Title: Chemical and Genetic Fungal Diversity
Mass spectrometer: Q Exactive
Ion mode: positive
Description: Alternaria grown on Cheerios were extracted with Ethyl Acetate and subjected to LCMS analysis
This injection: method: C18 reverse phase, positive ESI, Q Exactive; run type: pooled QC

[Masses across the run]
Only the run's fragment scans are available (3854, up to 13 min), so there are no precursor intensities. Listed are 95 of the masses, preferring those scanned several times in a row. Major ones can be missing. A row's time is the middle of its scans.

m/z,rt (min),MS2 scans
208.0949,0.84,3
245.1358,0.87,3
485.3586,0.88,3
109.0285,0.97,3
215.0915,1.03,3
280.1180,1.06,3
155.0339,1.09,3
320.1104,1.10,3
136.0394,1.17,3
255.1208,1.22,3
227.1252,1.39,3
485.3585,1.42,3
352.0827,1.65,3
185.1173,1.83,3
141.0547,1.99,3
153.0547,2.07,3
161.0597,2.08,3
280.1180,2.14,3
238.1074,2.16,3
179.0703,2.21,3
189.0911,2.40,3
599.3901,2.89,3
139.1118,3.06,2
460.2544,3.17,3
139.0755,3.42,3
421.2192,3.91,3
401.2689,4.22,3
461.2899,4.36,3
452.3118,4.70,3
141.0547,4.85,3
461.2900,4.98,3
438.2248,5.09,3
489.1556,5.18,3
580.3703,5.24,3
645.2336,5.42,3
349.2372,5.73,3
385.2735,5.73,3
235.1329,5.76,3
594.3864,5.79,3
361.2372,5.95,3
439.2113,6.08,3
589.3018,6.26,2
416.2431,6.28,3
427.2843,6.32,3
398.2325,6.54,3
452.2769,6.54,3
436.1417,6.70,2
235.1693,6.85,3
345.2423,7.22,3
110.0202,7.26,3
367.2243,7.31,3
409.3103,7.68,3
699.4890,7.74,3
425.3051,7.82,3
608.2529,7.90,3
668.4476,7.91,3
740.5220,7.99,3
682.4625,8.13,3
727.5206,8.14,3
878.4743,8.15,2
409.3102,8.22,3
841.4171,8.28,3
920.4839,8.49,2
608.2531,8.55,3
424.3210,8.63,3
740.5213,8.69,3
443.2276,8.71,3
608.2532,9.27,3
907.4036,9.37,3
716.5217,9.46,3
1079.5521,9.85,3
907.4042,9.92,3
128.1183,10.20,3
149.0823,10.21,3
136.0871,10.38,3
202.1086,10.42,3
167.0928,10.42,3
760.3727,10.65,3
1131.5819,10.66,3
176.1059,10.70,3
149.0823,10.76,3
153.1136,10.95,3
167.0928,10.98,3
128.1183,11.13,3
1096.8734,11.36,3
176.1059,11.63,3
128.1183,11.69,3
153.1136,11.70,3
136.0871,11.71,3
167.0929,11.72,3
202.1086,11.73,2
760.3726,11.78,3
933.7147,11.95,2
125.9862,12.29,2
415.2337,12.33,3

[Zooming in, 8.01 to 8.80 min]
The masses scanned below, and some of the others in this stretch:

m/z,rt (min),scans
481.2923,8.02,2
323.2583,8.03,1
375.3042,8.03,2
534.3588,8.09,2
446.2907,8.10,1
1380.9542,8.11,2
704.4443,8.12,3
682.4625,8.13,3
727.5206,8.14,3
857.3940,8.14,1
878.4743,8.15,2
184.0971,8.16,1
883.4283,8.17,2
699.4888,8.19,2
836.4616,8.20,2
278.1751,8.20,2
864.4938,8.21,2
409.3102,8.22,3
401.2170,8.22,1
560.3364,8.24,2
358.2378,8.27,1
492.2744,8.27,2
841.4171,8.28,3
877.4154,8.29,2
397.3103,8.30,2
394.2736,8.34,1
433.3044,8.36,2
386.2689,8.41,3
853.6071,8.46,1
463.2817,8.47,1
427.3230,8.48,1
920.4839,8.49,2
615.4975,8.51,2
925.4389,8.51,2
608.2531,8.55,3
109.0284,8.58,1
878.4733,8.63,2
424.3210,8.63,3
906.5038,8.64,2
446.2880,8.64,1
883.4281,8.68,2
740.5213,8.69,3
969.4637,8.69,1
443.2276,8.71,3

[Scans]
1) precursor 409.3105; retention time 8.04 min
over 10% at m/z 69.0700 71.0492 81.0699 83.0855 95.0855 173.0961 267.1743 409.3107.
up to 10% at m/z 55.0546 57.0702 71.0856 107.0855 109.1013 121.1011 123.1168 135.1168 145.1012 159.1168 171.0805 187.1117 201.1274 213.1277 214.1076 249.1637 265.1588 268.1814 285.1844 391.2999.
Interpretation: Best ion formula, uncertain: C28H41O2+. Estimated probability 0.59.
Fragment ions:
  55.0546 C4H7+
  57.0702 C4H9+
  69.0700 C5H9+
  71.0492 C4H7O+
  71.0856 C5H11+
  81.0699 C6H9+
  83.0855 C6H11+
  95.0855 C7H11+
  107.0855 C8H11+
  109.1013 C8H13+
  121.1011 C9H13+
  123.1168 C9H15+
  135.1168 C10H15+
  145.1012 C11H13+
  159.1168 C12H15+
  171.0805 C12H11O+
  173.0961 C12H13O+
  187.1117 C13H15O+
  201.1274 C14H17O+
  213.1277 C15H17O+
  249.1637 C19H21+
  265.1588 C19H21O+
  267.1743 C19H23O+
  268.1814 C19H24O+•
  285.1844 C19H25O2+
  391.2999 C28H39O+ (loss of H2O)
  409.3107 precursor

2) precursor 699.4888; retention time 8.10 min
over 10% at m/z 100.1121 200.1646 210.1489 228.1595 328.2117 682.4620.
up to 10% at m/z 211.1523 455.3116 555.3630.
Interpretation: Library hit: Enniatin A; C36H63N3O9; [M+NH4]+; CCC(C)C1C(=O)OC(C(C)C)C(=O)N(C)C(C(C)CC)C(=O)OC(C(C)C)C(=O)N(C)C(C(C)CC)C(=O)OC(C(C)C)C(=O)N1C. Regioisomers cannot be ruled out by MS2. (Organic acids and derivatives / Peptidomimetics).
Fragment ions:
  100.1121 C6H14N+
  200.1646 C11H22NO2+
  210.1489 C12H20NO2+
  228.1595 C12H22NO3+
  328.2117 C17H30NO5+
  455.3116 C24H43N2O6+
  555.3630 C29H51N2O8+
  682.4620 C36H64N3O9+ (loss of NH3)

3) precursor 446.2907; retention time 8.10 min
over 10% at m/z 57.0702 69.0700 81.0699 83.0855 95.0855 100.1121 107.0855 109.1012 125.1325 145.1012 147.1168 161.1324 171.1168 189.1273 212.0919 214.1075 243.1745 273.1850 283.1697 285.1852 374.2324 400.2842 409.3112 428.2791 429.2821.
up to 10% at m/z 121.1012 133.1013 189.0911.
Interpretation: The ion is C26H40NO5+. Estimated probability 0.98.
Fragment ions:
  57.0702 C4H9+
  69.0700 C5H9+
  81.0699 C6H9+
  83.0855 C6H11+
  95.0855 C7H11+
  100.1121 C6H14N+
  107.0855 C8H11+
  109.1012 C8H13+
  121.1012 C9H13+
  125.1325 C9H17+
  133.1013 C10H13+
  145.1012 C11H13+
  147.1168 C11H15+
  161.1324 C12H17+
  171.1168 C13H15+
  189.0911 C12H13O2+
  189.1273 C13H17O+
  212.0919 C10H14NO4+
  214.1075 C10H16NO4+
  243.1745 C17H23O+
  273.1850 C18H25O2+
  283.1697 C19H23O2+
  285.1852 C19H25O2+
  374.2324 C22H32NO4+ (loss of C4H8O)
  400.2842 C25H38NO3+ (loss of CH2O2)
  428.2791 C26H38NO4+ (loss of H2O)

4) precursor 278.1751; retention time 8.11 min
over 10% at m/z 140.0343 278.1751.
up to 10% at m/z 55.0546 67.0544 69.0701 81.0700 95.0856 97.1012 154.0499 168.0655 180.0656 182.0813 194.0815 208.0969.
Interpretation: C16H24NO3+; most likely C16H23NO3 as [M+H]+. No structure assigned. Estimated probability 0.90.
Chance of each structure for C16H23NO3 [M+H]+:
  Cordypyridone B, C=CC1(C)CC(C)CC(C)C1c1c(O)ccn(O)c1=O 33%
  CC1CC(C)C2c3c(ccn(O)c3=O)OC(C)C2(C)C1 16%
  C=CCC1CC(C)CC(C)C1c1c(O)ccn(O)c1=O 12%
  Hypocrellutin A, CC1CC(C)C2c3c(ccn(O)c3=O)OC(C)(C1)C2C 10%
  something else 29%
Fragment ions:
  55.0546 C4H7+
  67.0544 C5H7+
  69.0701 C5H9+
  81.0700 C6H9+
  95.0856 C7H11+
  97.1012 C7H13+
  140.0343 C6H6NO3+
  154.0499 C7H8NO3+
  168.0655 C8H10NO3+
  180.0656 C9H10NO3+ (loss of C7H14)
  182.0813 C9H12NO3+ (loss of C7H12)
  194.0815 C10H12NO3+ (loss of C6H12)
  208.0969 C11H14NO3+ (loss of C5H10)
  278.1751 precursor

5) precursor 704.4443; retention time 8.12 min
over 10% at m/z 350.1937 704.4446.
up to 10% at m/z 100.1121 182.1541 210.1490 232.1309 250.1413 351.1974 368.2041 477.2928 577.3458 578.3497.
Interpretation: Neutral formula C36H63N3O9 ([M+Na]+); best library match Enniatin A, SMILES CCC(C)C1C(=O)OC(C(C)C)C(=O)N(C)C(C(C)CC)C(=O)OC(C(C)C)C(=O)N(C)C(C(C)CC)C(=O)OC(C(C)C)C(=O)N1C. Regioisomers cannot be ruled out by MS2. Class: Peptidomimetics.
Fragment ions:
  100.1121 C6H14N+
  182.1541 C11H20NO+
  210.1490 C12H20NO2+
  232.1309 C12H19NNaO2+
  250.1413 C12H21NNaO3+
  350.1937 C17H29NNaO5+
  477.2928 C24H42N2NaO6+
  577.3458 C29H50N2NaO8+
  704.4446 precursor

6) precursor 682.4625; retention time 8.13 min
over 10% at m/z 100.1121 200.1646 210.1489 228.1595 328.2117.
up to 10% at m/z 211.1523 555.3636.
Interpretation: Appears at about the same time as scan 2, and the two masses fit one molecule, C36H63N3O9, as [M+NH4]+ there and [M+H]+ here. Putatively Enniatin A (C36H63N3O9, [M+H]+): CCC(C)C1C(=O)OC(C(C)C)C(=O)N(C)C(C(C)CC)C(=O)OC(C(C)C)C(=O)N(C)C(C(C)CC)C(=O)OC(C(C)C)C(=O)N1C Stereochemistry is not determined. Compound class: Organic acids and derivatives / Peptidomimetics.
Fragment ions:
  100.1121 C6H14N+
  200.1646 C11H22NO2+
  210.1489 C12H20NO2+
  228.1595 C12H22NO3+
  328.2117 C17H30NO5+
  555.3636 C29H51N2O8+

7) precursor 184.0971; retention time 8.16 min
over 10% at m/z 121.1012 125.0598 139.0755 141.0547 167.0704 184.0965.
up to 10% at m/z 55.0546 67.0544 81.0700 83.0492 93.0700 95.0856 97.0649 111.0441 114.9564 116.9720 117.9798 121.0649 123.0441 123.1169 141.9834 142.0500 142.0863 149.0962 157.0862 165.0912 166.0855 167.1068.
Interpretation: C9H14NO3+; most likely C9H13NO3 as [M+H]+. No structure assigned. Estimated probability 0.92.
Chance of each structure for C9H13NO3 [M+H]+:
  3-Aipta, CC(=O)C1=C(O)C(C(C)C)NC1=O 20%
  something else 80%
Fragment ions:
  55.0546 C4H7+
  67.0544 C5H7+
  81.0700 C6H9+
  83.0492 C5H7O+
  93.0700 C7H9+ (loss of C2H5NO3)
  95.0856 C7H11+ (loss of C2H3NO3)
  97.0649 C6H9O+ (loss of C3H5NO2)
  111.0441 C6H7O2+ (loss of C3H7NO)
  121.0649 C8H9O+ (loss of CH5NO2)
  123.0441 C7H7O2+ (loss of C2H7NO)
  125.0598 C7H9O2+ (loss of C2H5NO)
  139.0755 C8H11O2+ (loss of CH3NO)
  141.0547 C7H9O3+ (loss of C2H5N)
  142.0500 C6H8NO3+ (loss of C3H6)
  142.0863 C7H12NO2+ (loss of C2H2O)
  157.0862 C8H13O3+ (loss of HCN)
  166.0855 C9H12NO2+ (loss of H2O)
  167.0704 C9H11O3+ (loss of NH3)
  184.0965 precursor

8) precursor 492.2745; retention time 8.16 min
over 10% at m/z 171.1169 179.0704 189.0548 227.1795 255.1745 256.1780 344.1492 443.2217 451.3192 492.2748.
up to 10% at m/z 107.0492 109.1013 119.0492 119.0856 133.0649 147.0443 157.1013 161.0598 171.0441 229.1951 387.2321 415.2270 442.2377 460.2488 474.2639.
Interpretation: Best ion formula, uncertain: C30H38NO5+. Estimated probability 0.59.
Fragment ions:
  107.0492 C7H7O+
  109.1013 C8H13+
  119.0492 C8H7O+
  119.0856 C9H11+
  133.0649 C9H9O+
  147.0443 C9H7O2+
  157.1013 C12H13+
  161.0598 C10H9O2+
  171.0441 C11H7O2+
  171.1169 C13H15+
  179.0704 C10H11O3+
  189.0548 C11H9O3+
  227.1795 C17H23+
  229.1951 C17H25+
  255.1745 C18H23O+
  344.1492 C19H22NO5+
  387.2321 C27H31O2+
  415.2270 C28H31O3+ (loss of C2H7NO2)
  442.2377 C29H32NO3+
  443.2217 C29H31O4+
  460.2488 C29H34NO4+ (loss of CH4O)
  474.2639 C30H36NO4+ (loss of H2O)
  492.2748 precursor

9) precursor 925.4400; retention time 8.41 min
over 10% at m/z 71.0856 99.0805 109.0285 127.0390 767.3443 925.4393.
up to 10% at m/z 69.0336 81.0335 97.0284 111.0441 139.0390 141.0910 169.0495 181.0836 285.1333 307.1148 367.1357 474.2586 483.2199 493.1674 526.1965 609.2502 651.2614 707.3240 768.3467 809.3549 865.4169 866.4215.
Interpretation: Best ion formula, uncertain: C44H70NaO19+. Estimated probability 0.69.
Fragment ions:
  69.0336 C4H5O+
  71.0856 C5H11+
  81.0335 C5H5O+
  97.0284 C5H5O2+
  99.0805 C6H11O+
  109.0285 C6H5O2+
  111.0441 C6H7O2+
  127.0390 C6H7O3+
  139.0390 C7H7O3+
  141.0910 C8H13O2+
  169.0495 C8H9O4+
  181.0836 C8H14NaO3+
  285.1333 C14H21O6+
  307.1148 C14H20NaO6+
  367.1357 C16H24NaO8+
  474.2586 C25H39NaO7+•
  483.2199 C22H36NaO10+
  493.1674 C22H30NaO11+
  609.2502 C28H42NaO13+
  651.2614 C30H44NaO14+
  707.3240 C34H52NaO14+
  767.3443 C36H56NaO16+
  809.3549 C38H58NaO17+
  865.4169 C42H66NaO17+ (loss of C2H4O2)
  925.4393 precursor

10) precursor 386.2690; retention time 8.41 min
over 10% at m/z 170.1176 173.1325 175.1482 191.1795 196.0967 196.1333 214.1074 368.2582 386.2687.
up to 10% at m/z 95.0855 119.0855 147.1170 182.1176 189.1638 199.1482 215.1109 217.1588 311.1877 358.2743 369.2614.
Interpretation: C24H36NO3+; most likely C24H35NO3 as [M+H]+. No structure assigned. Estimated probability 0.92.
Fragment ions:
  95.0855 C7H11+
  119.0855 C9H11+
  147.1170 C11H15+
  170.1176 C9H16NO2+
  173.1325 C13H17+
  175.1482 C13H19+
  182.1176 C10H16NO2+
  189.1638 C14H21+
  191.1795 C14H23+
  196.0967 C10H14NO3+
  196.1333 C11H18NO2+
  199.1482 C15H19+
  217.1588 C15H21O+
  358.2743 C23H36NO2+ (loss of CO)
  368.2582 C24H34NO2+ (loss of H2O)
  386.2687 precursor

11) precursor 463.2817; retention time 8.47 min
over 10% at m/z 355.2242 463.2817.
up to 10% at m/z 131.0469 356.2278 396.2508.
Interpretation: C28H40NaO4+; most likely C28H40O4 as [M+Na]+. No structure assigned. Estimated probability 0.76.
Chance of each structure for C28H40O4 [M+Na]+:
  Jiangxienone, CC(C)C(C)C=CC(C)C1CCC2C(=CC(=O)OC3(C)CCC=CC3=O)C(=O)CCC21C 48%
  something else 52%
Fragment ions:
  131.0469 C7H8NaO+
  355.2242 C21H32NaO3+
  463.2817 precursor

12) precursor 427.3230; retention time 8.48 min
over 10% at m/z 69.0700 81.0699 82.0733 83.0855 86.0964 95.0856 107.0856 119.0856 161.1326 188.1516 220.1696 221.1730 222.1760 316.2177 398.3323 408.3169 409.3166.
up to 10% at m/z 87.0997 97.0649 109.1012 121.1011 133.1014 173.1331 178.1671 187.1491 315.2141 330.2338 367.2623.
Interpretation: Fragments with one fitting formula: 173.1331 C13H17+, 161.1326 C12H17+, 133.1014 C10H13+, 121.1011 C9H13+, 119.0856 C9H11+, 109.1012 C8H13+, 107.0856 C8H11+, 97.0649 C6H9O+, 95.0856 C7H11+, 86.0964 C5H12N+, 83.0855 C6H11+, 81.0699 C6H9+, 69.0700 C5H9+.

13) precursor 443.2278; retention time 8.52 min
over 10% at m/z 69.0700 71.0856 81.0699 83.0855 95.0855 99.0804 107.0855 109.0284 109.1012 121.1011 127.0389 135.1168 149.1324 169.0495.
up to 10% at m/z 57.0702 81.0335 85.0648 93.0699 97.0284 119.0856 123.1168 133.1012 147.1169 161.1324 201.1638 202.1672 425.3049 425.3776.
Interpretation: Best ion formula, uncertain: C22H35O9+. Estimated probability 0.83.
Fragment ions:
  57.0702 C4H9+
  69.0700 C5H9+
  71.0856 C5H11+
  81.0335 C5H5O+
  81.0699 C6H9+
  83.0855 C6H11+
  85.0648 C5H9O+
  93.0699 C7H9+
  95.0855 C7H11+
  97.0284 C5H5O2+
  99.0804 C6H11O+
  107.0855 C8H11+
  109.0284 C6H5O2+
  109.1012 C8H13+
  119.0856 C9H11+
  121.1011 C9H13+
  123.1168 C9H15+
  127.0389 C6H7O3+
  133.1012 C10H13+
  135.1168 C10H15+
  147.1169 C11H15+
  149.1324 C11H17+
  161.1324 C12H17+
  169.0495 C8H9O4+
  201.1638 C15H21+

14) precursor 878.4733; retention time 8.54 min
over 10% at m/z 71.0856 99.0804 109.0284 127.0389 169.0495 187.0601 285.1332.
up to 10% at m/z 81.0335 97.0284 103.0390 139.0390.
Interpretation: C42H72NO18+; most likely C42H68O18 as [M+NH4]+. No structure assigned. Estimated probability 0.83.
Fragment ions:
  71.0856 C5H11+
  81.0335 C5H5O+
  97.0284 C5H5O2+
  99.0804 C6H11O+
  103.0390 C4H7O3+
  109.0284 C6H5O2+
  127.0389 C6H7O3+
  139.0390 C7H7O3+
  169.0495 C8H9O4+
  187.0601 C8H11O5+
  285.1332 C14H21O6+

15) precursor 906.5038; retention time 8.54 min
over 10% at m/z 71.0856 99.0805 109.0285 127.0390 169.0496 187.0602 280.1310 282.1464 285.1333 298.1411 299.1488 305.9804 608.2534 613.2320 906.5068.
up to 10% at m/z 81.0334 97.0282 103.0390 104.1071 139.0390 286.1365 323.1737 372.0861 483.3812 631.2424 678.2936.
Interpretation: Best ion formula, uncertain: C44H76NO18+. A better scan would help confirm this. Estimated probability 0.70.
Fragment ions:
  71.0856 C5H11+
  81.0334 C5H5O+
  97.0282 C5H5O2+
  99.0805 C6H11O+
  103.0390 C4H7O3+
  109.0285 C6H5O2+
  127.0390 C6H7O3+
  139.0390 C7H7O3+
  169.0496 C8H9O4+
  187.0602 C8H11O5+
  280.1310 C15H20O5+•
  282.1464 C15H22O5+•
  285.1333 C14H21O6+
  298.1411 C15H22O6+•
  299.1488 C15H23O6+
  372.0861 C22H14NO5+
  608.2534 C26H42NO15+
  613.2320 C25H41O17+
  631.2424 C25H43O18+
  906.5068 precursor

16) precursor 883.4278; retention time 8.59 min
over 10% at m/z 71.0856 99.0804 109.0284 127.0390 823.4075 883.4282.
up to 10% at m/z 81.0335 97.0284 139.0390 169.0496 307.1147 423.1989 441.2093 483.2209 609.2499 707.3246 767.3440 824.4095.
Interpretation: Appears at about the same time as scan 14, and together they fit one molecule, C42H68O18, as [M+NH4]+ there and [M+Na]+ here. The ion is then C42H68NaO18+.
Fragment ions:
  71.0856 C5H11+
  81.0335 C5H5O+
  97.0284 C5H5O2+
  99.0804 C6H11O+
  109.0284 C6H5O2+
  127.0390 C6H7O3+
  139.0390 C7H7O3+
  169.0496 C8H9O4+
  307.1147 C14H20NaO6+
  423.1989 C20H32NaO8+
  441.2093 C20H34NaO9+
  609.2499 C28H42NaO13+
  707.3246 C34H52NaO14+
  767.3440 C36H56NaO16+
  823.4075 C40H64NaO16+ (loss of C2H4O2)
  883.4282 precursor

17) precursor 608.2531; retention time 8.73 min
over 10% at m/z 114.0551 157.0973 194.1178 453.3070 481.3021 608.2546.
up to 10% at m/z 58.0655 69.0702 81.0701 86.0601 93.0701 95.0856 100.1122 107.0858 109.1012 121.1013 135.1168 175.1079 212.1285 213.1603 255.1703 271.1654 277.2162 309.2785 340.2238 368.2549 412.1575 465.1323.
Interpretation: Fragments with one fitting formula: 157.0973 C7H13N2O2+, 135.1168 C10H15+, 121.1013 C9H13+, 114.0551 C5H8NO2+, 109.1012 C8H13+, 107.0858 C8H11+, 100.1122 C6H14N+, 95.0856 C7H11+, 93.0701 C7H9+, 86.0601 C4H8NO+, 81.0701 C6H9+, 69.0702 C5H9+, 58.0655 C3H8N+.

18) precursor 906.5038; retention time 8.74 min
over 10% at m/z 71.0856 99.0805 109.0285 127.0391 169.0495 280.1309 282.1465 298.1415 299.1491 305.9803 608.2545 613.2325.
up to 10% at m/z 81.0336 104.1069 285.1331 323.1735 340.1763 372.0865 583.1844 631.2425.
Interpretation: Best ion formula, uncertain: C44H76NO18+. A better scan would help confirm this. Estimated probability 0.76.
Fragment ions:
  71.0856 C5H11+
  81.0336 C5H5O+
  99.0805 C6H11O+
  109.0285 C6H5O2+
  127.0391 C6H7O3+
  169.0495 C8H9O4+
  280.1309 C15H20O5+•
  282.1465 C15H22O5+•
  285.1331 C14H21O6+
  298.1415 C15H22O6+•
  299.1491 C15H23O6+
  340.1763 C17H26NO6+
  372.0865 C22H14NO5+
  608.2545 C26H42NO15+
  613.2325 C25H41O17+
  631.2425 C25H43O18+

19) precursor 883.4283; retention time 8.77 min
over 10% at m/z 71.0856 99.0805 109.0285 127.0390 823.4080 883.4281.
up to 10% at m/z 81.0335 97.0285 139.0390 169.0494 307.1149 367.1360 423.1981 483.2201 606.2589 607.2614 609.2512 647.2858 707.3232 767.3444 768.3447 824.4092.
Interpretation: This mass peaks at the same time as that of scan 14, and together they fit one molecule, C42H68O18, as [M+NH4]+ there and [M+Na]+ here. That would make the ion C42H68NaO18+.
Fragment ions:
  71.0856 C5H11+
  81.0335 C5H5O+
  97.0285 C5H5O2+
  99.0805 C6H11O+
  109.0285 C6H5O2+
  127.0390 C6H7O3+
  139.0390 C7H7O3+
  169.0494 C8H9O4+
  307.1149 C14H20NaO6+
  367.1360 C16H24NaO8+
  423.1981 C20H32NaO8+
  483.2201 C22H36NaO10+
  609.2512 C28H42NaO13+
  707.3232 C34H52NaO14+
  767.3444 C36H56NaO16+
  823.4080 C40H64NaO16+ (loss of C2H4O2)
  883.4281 precursor

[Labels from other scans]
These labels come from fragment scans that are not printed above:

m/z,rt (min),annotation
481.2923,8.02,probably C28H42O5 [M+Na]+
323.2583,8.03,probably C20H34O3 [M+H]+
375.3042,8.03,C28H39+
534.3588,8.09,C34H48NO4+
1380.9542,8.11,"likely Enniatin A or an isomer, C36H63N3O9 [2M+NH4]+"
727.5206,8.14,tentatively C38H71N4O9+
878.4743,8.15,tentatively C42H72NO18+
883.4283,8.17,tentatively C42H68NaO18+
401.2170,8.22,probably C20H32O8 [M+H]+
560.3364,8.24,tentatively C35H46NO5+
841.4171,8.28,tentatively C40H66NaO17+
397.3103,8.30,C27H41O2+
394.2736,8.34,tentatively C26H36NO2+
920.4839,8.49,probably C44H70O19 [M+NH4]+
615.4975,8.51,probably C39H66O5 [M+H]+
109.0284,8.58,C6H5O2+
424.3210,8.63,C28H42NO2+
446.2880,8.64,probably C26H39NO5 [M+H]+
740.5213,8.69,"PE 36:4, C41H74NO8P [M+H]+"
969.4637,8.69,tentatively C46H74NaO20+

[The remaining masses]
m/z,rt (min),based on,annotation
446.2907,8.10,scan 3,C26H40NO5+
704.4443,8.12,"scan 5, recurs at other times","putatively Enniatin A or an isomer, C36H63N3O9 [M+Na]+ (perhaps background, or a peak's tail)"
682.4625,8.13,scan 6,"putatively Enniatin A or an isomer, C36H63N3O9 [M+H]+"
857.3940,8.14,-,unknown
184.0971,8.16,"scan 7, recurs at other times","probably C9H13NO3 [M+H]+ (perhaps background, or a peak's tail)"
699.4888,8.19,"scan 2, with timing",probably [M+NH4]+ of the molecule that gives 682.4625 (putatively Enniatin A or an isomer)
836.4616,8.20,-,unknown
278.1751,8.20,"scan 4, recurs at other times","probably C16H23NO3 [M+H]+ (perhaps background, or a peak's tail)"
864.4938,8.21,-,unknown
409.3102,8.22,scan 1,tentatively C28H41O2+
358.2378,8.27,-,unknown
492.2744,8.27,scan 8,tentatively C30H38NO5+
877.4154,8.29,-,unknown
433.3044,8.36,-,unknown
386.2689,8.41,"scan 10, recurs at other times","probably C24H35NO3 [M+H]+ (perhaps background, or a peak's tail)"
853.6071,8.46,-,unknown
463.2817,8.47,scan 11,probably C28H40O4 [M+Na]+
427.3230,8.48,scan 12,unknown
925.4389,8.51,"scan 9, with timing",probably [M+Na]+ of the molecule that gives 920.4839 (C44H70O19)
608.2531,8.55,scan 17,unknown
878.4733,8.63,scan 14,probably C42H68O18 [M+NH4]+
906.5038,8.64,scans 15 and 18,tentatively C44H76NO18+
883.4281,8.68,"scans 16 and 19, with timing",probably [M+Na]+ of the molecule that gives 878.4733 (C42H68O18)
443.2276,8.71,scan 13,tentatively C22H35O9+

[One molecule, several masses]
- At 8.13 min, 2 masses probably come from one molecule, putatively Enniatin A or an isomer (C36H63N3O9): 682.4625 [M+H]+ and 699.4888 [M+NH4]+.
- At 8.49 min, 2 masses probably come from one molecule, C44H70O19: 920.4839 [M+NH4]+ and 925.4389 [M+Na]+.
- At 8.63 min, 2 masses probably come from one molecule, C42H68O18: 878.4733 [M+NH4]+ and 883.4281 [M+Na]+.